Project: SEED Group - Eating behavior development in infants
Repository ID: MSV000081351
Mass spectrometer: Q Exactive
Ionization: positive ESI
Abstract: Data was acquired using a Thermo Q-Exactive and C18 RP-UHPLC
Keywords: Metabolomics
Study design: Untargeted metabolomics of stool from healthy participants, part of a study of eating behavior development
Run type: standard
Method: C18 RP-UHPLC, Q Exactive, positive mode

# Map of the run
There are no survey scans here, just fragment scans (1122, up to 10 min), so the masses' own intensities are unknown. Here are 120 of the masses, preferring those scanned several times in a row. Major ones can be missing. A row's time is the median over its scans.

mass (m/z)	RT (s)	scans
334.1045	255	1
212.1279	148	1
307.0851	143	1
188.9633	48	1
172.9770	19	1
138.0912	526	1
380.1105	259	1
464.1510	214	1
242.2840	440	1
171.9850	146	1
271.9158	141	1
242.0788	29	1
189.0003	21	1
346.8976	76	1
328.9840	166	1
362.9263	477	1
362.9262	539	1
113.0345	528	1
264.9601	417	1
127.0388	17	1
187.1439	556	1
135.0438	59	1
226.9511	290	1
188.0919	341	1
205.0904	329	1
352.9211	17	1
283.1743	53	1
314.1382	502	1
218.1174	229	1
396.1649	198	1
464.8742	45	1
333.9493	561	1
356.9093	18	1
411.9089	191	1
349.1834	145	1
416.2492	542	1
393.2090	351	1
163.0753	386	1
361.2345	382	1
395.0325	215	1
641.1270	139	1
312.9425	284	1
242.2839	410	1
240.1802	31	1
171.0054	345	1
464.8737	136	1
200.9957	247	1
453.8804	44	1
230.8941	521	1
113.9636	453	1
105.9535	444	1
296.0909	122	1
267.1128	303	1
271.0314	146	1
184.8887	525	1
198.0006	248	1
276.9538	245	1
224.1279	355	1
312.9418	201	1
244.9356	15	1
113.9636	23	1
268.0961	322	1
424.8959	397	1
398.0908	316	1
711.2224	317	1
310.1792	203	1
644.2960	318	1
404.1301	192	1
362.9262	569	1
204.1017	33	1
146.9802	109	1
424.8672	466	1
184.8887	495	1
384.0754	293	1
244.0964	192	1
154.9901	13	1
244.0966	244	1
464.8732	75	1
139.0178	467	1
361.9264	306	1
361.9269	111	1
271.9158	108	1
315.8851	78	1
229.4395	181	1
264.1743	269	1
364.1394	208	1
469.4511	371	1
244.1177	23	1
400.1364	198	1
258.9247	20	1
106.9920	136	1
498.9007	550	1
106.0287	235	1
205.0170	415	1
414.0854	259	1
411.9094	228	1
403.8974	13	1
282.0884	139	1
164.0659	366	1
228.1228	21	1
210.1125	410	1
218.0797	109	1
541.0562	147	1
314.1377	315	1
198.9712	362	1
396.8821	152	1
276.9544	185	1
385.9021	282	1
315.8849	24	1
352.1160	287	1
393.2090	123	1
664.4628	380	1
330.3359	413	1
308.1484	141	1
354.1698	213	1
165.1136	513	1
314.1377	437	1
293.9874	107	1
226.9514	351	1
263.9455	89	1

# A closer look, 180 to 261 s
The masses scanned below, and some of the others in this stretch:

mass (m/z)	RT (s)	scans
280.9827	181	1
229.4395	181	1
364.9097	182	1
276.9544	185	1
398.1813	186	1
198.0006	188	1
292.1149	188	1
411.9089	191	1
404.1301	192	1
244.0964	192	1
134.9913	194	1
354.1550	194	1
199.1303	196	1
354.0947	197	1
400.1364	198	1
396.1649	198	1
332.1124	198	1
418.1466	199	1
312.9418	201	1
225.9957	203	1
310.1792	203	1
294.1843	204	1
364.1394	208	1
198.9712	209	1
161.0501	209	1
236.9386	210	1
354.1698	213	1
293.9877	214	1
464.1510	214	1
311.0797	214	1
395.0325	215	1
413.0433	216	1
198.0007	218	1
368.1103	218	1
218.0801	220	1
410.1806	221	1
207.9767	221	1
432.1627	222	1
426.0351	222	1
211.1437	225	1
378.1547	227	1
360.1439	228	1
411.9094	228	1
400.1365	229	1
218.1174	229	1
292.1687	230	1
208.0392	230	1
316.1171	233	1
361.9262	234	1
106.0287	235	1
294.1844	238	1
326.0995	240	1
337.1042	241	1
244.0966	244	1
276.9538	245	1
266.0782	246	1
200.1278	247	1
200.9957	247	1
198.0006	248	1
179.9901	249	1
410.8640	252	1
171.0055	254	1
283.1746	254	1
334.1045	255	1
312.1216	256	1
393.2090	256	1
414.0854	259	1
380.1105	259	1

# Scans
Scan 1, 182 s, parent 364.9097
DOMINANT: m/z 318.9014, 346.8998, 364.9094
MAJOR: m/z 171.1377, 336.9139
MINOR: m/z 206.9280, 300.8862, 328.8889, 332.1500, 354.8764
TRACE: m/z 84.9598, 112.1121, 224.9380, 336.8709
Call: Reads as inorganic or metal-containing ion.

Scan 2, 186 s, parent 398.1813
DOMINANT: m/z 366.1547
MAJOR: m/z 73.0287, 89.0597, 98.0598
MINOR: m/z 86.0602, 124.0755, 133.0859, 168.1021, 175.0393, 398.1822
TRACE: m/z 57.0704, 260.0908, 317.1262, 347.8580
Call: Formula candidates: C19H28NO8+, score 0.65. Assuming C19H28NO8+: peaks explained: 366.1547 C18H24NO7+, 175.0393 C10H7O3+, 168.1021 C9H14NO2+, 133.0859 C6H13O3+, 89.0597 C4H9O2+, 73.0287 C3H5O2+, 57.0704 C4H9+. Precursor loses CH4O to 366.1547.

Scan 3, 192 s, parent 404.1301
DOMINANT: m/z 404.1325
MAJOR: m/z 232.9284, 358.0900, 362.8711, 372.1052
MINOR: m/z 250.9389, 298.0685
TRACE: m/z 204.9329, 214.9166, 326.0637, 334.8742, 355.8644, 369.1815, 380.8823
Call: Precursor loses CH4O to 372.1052, C2H6O to 358.0900.

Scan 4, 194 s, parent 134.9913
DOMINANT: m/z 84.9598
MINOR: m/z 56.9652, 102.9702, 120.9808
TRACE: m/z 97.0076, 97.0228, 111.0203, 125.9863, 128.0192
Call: Reads as inorganic or metal-containing ion. This scan alone may not settle the call.

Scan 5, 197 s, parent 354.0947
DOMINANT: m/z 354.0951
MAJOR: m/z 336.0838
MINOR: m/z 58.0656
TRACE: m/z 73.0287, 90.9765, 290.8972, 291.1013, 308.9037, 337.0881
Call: Likely formula C17H17NO6 ([M+Na]+, ion C17H17NNaO6+).
Peak formulas, by exact mass: 58.0656 = C3H8N+; 336.0838 = C17H15NNaO5+; 354.0951 = C17H17NNaO6+ (precursor)

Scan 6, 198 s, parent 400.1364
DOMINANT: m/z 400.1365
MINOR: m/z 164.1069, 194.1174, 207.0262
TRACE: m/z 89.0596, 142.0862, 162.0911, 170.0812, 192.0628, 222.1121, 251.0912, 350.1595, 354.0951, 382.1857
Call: Best ion formula, uncertain: C19H23NNaO7+. This ion alone may not settle the call.
Peak formulas, by exact mass: 89.0596 = C4H9O2+; 142.0862 = C7H12NO2+; 162.0911 = C10H12NO+; 164.1069 = C10H14NO+; 170.0812 = C8H12NO3+; 192.0628 = C8H11NNaO3+; 194.1174 = C11H16NO2+; 207.0262 = C8H8NaO5+; 222.1121 = C12H16NO3+; 251.0912 = C13H15O5+; 354.0951 = C17H17NNaO6+; 400.1365 = C19H23NNaO7+ (precursor)

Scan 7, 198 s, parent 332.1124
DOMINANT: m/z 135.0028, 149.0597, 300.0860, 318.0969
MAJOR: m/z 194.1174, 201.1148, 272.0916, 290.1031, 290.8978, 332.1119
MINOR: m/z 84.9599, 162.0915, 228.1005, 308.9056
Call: Appears at about the same time as scan 5, and the two masses fit one molecule, C17H17NO6, as [M+Na]+ there and [M+H]+ here. So this ion is probably C17H18NO6+.
Peak formulas, by exact mass: 149.0597 = C9H9O2+; 162.0915 = C10H12NO+; 201.1148 = C13H15NO+•; 272.0916 = C15H14NO4+; 290.1031 = C15H16NO5+; 300.0860 = C16H14NO5+; 318.0969 = C16H16NO6+; 332.1119 = C17H18NO6+ (precursor)

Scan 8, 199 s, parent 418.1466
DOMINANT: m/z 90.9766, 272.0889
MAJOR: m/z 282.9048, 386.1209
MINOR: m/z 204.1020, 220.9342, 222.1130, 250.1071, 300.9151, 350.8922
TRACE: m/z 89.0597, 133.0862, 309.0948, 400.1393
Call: The ion is C19H25NNaO8+. This ion alone may not settle the call. Much of the strong signal is not assigned to this ion.

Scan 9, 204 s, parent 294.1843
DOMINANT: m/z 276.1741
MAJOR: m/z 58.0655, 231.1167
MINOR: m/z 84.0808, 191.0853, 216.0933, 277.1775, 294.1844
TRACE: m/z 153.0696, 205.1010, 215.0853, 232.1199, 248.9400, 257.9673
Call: Likely E-10-Hydroxyamitriptyline, CN(C)CCC=C1c2ccccc2CC(O)c2ccccc21 (C20H23NO, [M+H]+).
Ranked candidates for C20H23NO [M+H]+: 73% E-10-Hydroxyamitriptyline, CN(C)CCC=C1c2ccccc2CC(O)c2ccccc21; 5% CN(C)CCCC1(O)c2ccccc2C=Cc2ccccc21; 22% not listed
Peak formulas, by exact mass: 58.0655 = C3H8N+ dimethyliminium; 84.0808 = C5H10N+; 191.0853 = C15H11+; 205.1010 = C16H13+; 216.0933 = C17H12+•; 231.1167 = C18H15+; 276.1741 = C20H22N+; 294.1844 = C20H24NO+ (precursor)

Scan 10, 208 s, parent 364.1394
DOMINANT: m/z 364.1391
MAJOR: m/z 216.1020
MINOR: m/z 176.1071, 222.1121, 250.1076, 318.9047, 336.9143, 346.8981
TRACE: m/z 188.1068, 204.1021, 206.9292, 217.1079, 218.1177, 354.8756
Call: Formula candidates: C18H22NO7+, score 0.53. Assuming C18H22NO7+: assigned product ions: 250.1076 C13H16NO4+, 222.1121 C12H16NO3+, 218.1177 C13H16NO2+, 216.1020 C13H14NO2+, 204.1021 C12H14NO2+, 188.1068 C12H14NO+, 176.1071 C11H14NO+. Precursor loses C6H8O6 to 188.1068.

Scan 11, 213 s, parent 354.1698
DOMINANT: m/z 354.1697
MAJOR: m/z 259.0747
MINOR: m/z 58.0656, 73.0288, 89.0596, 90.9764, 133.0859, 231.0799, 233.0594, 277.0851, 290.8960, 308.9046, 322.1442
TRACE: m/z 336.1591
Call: Best ion formula, uncertain: C21H24NO4+.
Peak formulas, by exact mass: 58.0656 = C3H8N+; 73.0288 = C3H5O2+; 259.0747 = C18H11O2+; 277.0851 = C18H13O3+; 322.1442 = C20H20NO3+; 336.1591 = C21H22NO3+; 354.1697 = C21H24NO4+ (precursor)

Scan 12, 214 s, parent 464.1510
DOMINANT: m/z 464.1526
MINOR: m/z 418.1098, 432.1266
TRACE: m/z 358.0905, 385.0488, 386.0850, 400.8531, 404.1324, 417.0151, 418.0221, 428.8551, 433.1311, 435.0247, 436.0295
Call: Precursor loses CH4O to 432.1266, C2H6O to 418.1098.

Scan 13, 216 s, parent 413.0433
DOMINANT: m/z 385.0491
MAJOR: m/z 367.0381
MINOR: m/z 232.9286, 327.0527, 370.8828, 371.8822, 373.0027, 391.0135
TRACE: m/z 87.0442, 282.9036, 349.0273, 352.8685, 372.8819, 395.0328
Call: Precursor loses CO to 385.0491, CH2O2 to 367.0381. Fragments with one fitting formula: 87.0442 C4H7O2+.

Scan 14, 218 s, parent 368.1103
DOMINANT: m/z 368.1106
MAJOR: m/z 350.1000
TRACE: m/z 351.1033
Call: Likely formula C18H19NO6 ([M+Na]+, ion C18H19NNaO6+). This ion alone may not settle the call.
Peak formulas, by exact mass: 350.1000 = C18H17NNaO5+; 368.1106 = C18H19NNaO6+ (precursor)

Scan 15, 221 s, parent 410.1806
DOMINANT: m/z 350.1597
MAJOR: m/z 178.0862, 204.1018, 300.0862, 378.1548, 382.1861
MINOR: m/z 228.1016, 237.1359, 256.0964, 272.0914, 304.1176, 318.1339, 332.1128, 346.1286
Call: Likely formula C20H27NO8 ([M+H]+, ion C20H28NO8+).
Peak formulas, by exact mass: 178.0862 = C10H12NO2+; 204.1018 = C12H14NO2+; 228.1016 = C14H14NO2+; 237.1359 = C13H19NO3+•; 304.1176 = C16H18NO5+; 318.1339 = C17H20NO5+; 332.1128 = C17H18NO6+; 346.1286 = C18H20NO6+; 350.1597 = C18H24NO6+; 378.1548 = C19H24NO7+; 382.1861 = C19H28NO7+

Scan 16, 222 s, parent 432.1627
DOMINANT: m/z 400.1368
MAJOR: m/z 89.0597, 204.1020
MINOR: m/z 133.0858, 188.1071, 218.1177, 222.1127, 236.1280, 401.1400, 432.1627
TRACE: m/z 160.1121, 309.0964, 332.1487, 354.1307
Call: Elutes with scan 15, and the two masses fit one molecule, C20H27NO8, as [M+H]+ there and [M+Na]+ here. The ion is then C20H27NNaO8+.
Peak formulas, by exact mass: 89.0597 = C4H9O2+; 133.0858 = C6H13O3+; 160.1121 = C11H14N+; 188.1071 = C12H14NO+; 204.1020 = C12H14NO2+; 218.1177 = C13H16NO2+; 222.1127 = C12H16NO3+; 236.1280 = C13H18NO3+; 309.0964 = C15H17O7+; 332.1487 = C18H22NO5+; 354.1307 = C18H21NNaO5+; 400.1368 = C19H23NNaO7+; 432.1627 = C20H27NNaO8+ (precursor)

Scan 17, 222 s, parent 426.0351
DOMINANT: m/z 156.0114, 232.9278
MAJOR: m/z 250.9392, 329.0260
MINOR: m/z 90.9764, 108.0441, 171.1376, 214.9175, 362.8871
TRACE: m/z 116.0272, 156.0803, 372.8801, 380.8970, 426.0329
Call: Best ion formula, uncertain: C15H16N5O4S3+.
Peak formulas, by exact mass: 108.0441 = C6H6NO+; 116.0272 = C3H6N3S+; 156.0114 = C6H6NO2S+; 156.0803 = C11H10N+; 329.0260 = C10H11N5O4S2+•; 426.0329 = C15H16N5O4S3+ (precursor)

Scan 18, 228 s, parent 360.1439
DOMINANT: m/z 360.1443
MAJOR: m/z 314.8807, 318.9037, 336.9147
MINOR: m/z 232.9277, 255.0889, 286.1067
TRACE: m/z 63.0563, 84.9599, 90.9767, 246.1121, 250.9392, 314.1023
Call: The ion is C19H22NO6+. This ion alone may not settle the call. Much of the strong signal is not assigned to this ion.

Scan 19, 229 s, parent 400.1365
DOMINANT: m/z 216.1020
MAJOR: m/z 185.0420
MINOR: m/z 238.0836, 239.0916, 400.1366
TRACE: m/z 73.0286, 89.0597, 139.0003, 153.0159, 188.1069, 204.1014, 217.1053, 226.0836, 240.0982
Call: Likely formula C19H23NO7 ([M+Na]+, ion C19H23NNaO7+).
Peak formulas, by exact mass: 153.0159 = C5H6NaO4+; 185.0420 = C6H10NaO5+; 188.1069 = C12H14NO+; 216.1020 = C13H14NO2+; 226.0836 = C12H13NNaO2+; 238.0836 = C13H13NNaO2+; 239.0916 = C12H15O5+; 400.1366 = C19H23NNaO7+ (precursor)

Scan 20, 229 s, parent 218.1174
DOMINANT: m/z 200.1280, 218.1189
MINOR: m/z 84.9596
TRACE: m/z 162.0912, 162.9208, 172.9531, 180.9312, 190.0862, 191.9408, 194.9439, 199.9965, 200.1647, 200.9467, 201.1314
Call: Best ion formula, uncertain: C13H16NO2+. This spectrum alone may not be enough to confirm it.

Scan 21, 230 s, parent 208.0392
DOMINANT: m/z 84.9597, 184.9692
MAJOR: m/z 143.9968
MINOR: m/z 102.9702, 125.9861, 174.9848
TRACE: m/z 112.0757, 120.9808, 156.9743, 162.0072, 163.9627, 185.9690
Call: Reads as inorganic or metal-containing ion.

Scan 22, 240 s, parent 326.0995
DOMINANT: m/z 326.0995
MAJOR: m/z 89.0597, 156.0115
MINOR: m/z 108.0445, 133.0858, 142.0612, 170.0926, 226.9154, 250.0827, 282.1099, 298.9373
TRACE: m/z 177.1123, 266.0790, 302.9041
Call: Precursor loses CO2 to 282.1099, C2H4O2 to 266.0790. Fragments with one fitting formula: 108.0445 C6H6NO+, 89.0597 C4H9O2+. Commonly read as 89.0597 (polyethylene glycol unit), though other structures fit.

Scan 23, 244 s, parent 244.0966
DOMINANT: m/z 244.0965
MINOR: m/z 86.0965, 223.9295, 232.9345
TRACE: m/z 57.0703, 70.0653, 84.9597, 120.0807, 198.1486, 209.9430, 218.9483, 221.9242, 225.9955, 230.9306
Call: Fragments with one fitting formula: 120.0807 C8H10N+, 86.0965 C5H12N+, 70.0653 C4H8N+, 57.0703 C4H9+. Commonly read as 120.0807 (phenylalanine immonium), 86.0965 (leucine or isoleucine immonium), 70.0653 (proline immonium), though other structures fit.

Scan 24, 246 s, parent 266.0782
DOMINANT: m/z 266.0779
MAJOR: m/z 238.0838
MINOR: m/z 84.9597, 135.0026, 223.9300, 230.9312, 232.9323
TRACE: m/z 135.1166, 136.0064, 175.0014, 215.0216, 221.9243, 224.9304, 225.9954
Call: Precursor loses CO to 238.0838.

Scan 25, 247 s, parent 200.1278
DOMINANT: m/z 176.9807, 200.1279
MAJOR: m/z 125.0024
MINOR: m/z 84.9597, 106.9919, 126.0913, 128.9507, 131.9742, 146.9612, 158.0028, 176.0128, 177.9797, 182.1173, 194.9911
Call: Best ion formula, uncertain: C10H18NO3+. This spectrum alone may not be enough to confirm it. Much of the strong signal is not assigned to this ion.

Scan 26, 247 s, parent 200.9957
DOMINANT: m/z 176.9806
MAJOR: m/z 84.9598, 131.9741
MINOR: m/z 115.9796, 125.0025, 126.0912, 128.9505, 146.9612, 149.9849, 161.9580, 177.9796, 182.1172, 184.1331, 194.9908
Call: Not annotated.

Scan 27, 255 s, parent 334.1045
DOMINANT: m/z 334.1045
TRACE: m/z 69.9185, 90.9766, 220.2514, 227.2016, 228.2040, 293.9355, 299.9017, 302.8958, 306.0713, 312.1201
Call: The ion is C18H17NNaO4+. This ion alone may not settle the call.

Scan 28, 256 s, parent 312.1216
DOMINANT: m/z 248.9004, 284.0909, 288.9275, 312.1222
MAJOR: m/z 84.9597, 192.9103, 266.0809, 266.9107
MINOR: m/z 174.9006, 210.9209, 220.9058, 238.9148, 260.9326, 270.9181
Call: The ion is C18H18NO4+. Much of the strong signal is not assigned to this ion.

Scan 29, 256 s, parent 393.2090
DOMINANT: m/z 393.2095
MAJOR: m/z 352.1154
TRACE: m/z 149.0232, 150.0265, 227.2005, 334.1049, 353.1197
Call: The ion is C16H34NaO9+. This ion alone may not settle the call.

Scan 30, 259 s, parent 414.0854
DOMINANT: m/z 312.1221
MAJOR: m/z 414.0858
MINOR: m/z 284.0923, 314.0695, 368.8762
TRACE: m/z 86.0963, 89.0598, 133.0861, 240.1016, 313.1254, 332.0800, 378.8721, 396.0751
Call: Reads as inorganic or metal-containing ion. This scan alone may not settle the call.

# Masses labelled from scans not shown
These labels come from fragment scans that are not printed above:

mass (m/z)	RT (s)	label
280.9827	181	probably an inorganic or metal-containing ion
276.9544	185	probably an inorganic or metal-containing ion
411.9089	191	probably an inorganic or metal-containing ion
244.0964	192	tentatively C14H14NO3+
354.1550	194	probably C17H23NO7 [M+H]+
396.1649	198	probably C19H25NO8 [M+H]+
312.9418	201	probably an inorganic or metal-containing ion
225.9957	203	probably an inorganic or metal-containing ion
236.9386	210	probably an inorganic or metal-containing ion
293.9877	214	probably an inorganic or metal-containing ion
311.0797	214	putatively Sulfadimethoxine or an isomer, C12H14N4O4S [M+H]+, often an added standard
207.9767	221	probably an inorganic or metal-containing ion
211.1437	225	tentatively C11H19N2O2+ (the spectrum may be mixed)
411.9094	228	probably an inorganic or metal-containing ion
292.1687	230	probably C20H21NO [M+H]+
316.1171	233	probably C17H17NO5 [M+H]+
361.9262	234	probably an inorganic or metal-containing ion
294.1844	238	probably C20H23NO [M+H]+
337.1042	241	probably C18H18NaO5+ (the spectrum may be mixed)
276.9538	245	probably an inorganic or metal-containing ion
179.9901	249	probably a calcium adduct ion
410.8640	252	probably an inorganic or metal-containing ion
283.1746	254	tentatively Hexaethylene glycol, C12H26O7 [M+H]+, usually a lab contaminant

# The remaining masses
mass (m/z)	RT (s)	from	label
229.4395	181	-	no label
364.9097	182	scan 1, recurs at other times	probably an inorganic or metal-containing ion (perhaps background, or a peak's tail)
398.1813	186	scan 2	no label
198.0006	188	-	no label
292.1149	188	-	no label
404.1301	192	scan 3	no label
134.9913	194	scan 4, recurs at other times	probably an inorganic or metal-containing ion (perhaps background, or a peak's tail)
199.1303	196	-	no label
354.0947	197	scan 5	probably C17H17NO6 [M+Na]+
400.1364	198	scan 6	tentatively C19H23NNaO7+
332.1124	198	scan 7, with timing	probably [M+H]+ of the molecule that gives 354.0947 (C17H17NO6)
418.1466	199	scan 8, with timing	probably [M+Na]+ of the molecule that gives 396.1649 (C19H25NO8)
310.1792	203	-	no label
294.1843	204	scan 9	likely E-10-Hydroxyamitriptyline, C20H23NO [M+H]+
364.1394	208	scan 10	no label
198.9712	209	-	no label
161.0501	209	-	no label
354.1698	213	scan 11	tentatively C21H24NO4+
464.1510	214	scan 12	no label
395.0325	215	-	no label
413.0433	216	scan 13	no label
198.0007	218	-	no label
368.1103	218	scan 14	probably C18H19NO6 [M+Na]+
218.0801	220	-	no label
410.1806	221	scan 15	probably C20H27NO8 [M+H]+
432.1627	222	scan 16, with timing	probably [M+Na]+ of the molecule that gives 410.1806 (C20H27NO8)
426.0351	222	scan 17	tentatively C15H16N5O4S3+
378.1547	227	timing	probably [M+H]+ of the molecule that gives 400.1365 (C19H23NO7)
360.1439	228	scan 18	probably C19H22NO6+ (the spectrum may be mixed)
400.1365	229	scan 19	probably C19H23NO7 [M+Na]+
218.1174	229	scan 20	tentatively C13H16NO2+
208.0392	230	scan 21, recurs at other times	probably an inorganic or metal-containing ion (perhaps background, or a peak's tail)
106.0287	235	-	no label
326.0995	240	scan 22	no label
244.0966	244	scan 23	no label
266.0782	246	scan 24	no label
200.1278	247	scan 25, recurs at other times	tentatively C10H18NO3+ (the spectrum may be mixed) (perhaps background, or a peak's tail)
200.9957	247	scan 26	no label
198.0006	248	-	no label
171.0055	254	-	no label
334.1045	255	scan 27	probably C18H17NNaO4+
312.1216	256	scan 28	probably C18H18NO4+ (the spectrum may be mixed)
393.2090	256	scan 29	probably C16H34NaO9+
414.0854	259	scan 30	probably an inorganic or metal-containing ion
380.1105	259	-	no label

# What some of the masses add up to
- At 197 s, 2 masses probably come from one molecule, C17H17NO6: 354.0947 [M+Na]+ and 332.1124 [M+H]+.
- At 198 s, 2 masses probably come from one molecule, C19H25NO8: 396.1649 [M+H]+ and 418.1466 [M+Na]+.
- At 221 s, 2 masses probably come from one molecule, C20H27NO8: 410.1806 [M+H]+ and 432.1627 [M+Na]+.
- At 229 s, 2 masses probably come from one molecule, C19H23NO7: 400.1365 [M+Na]+ and 378.1547 [M+H]+.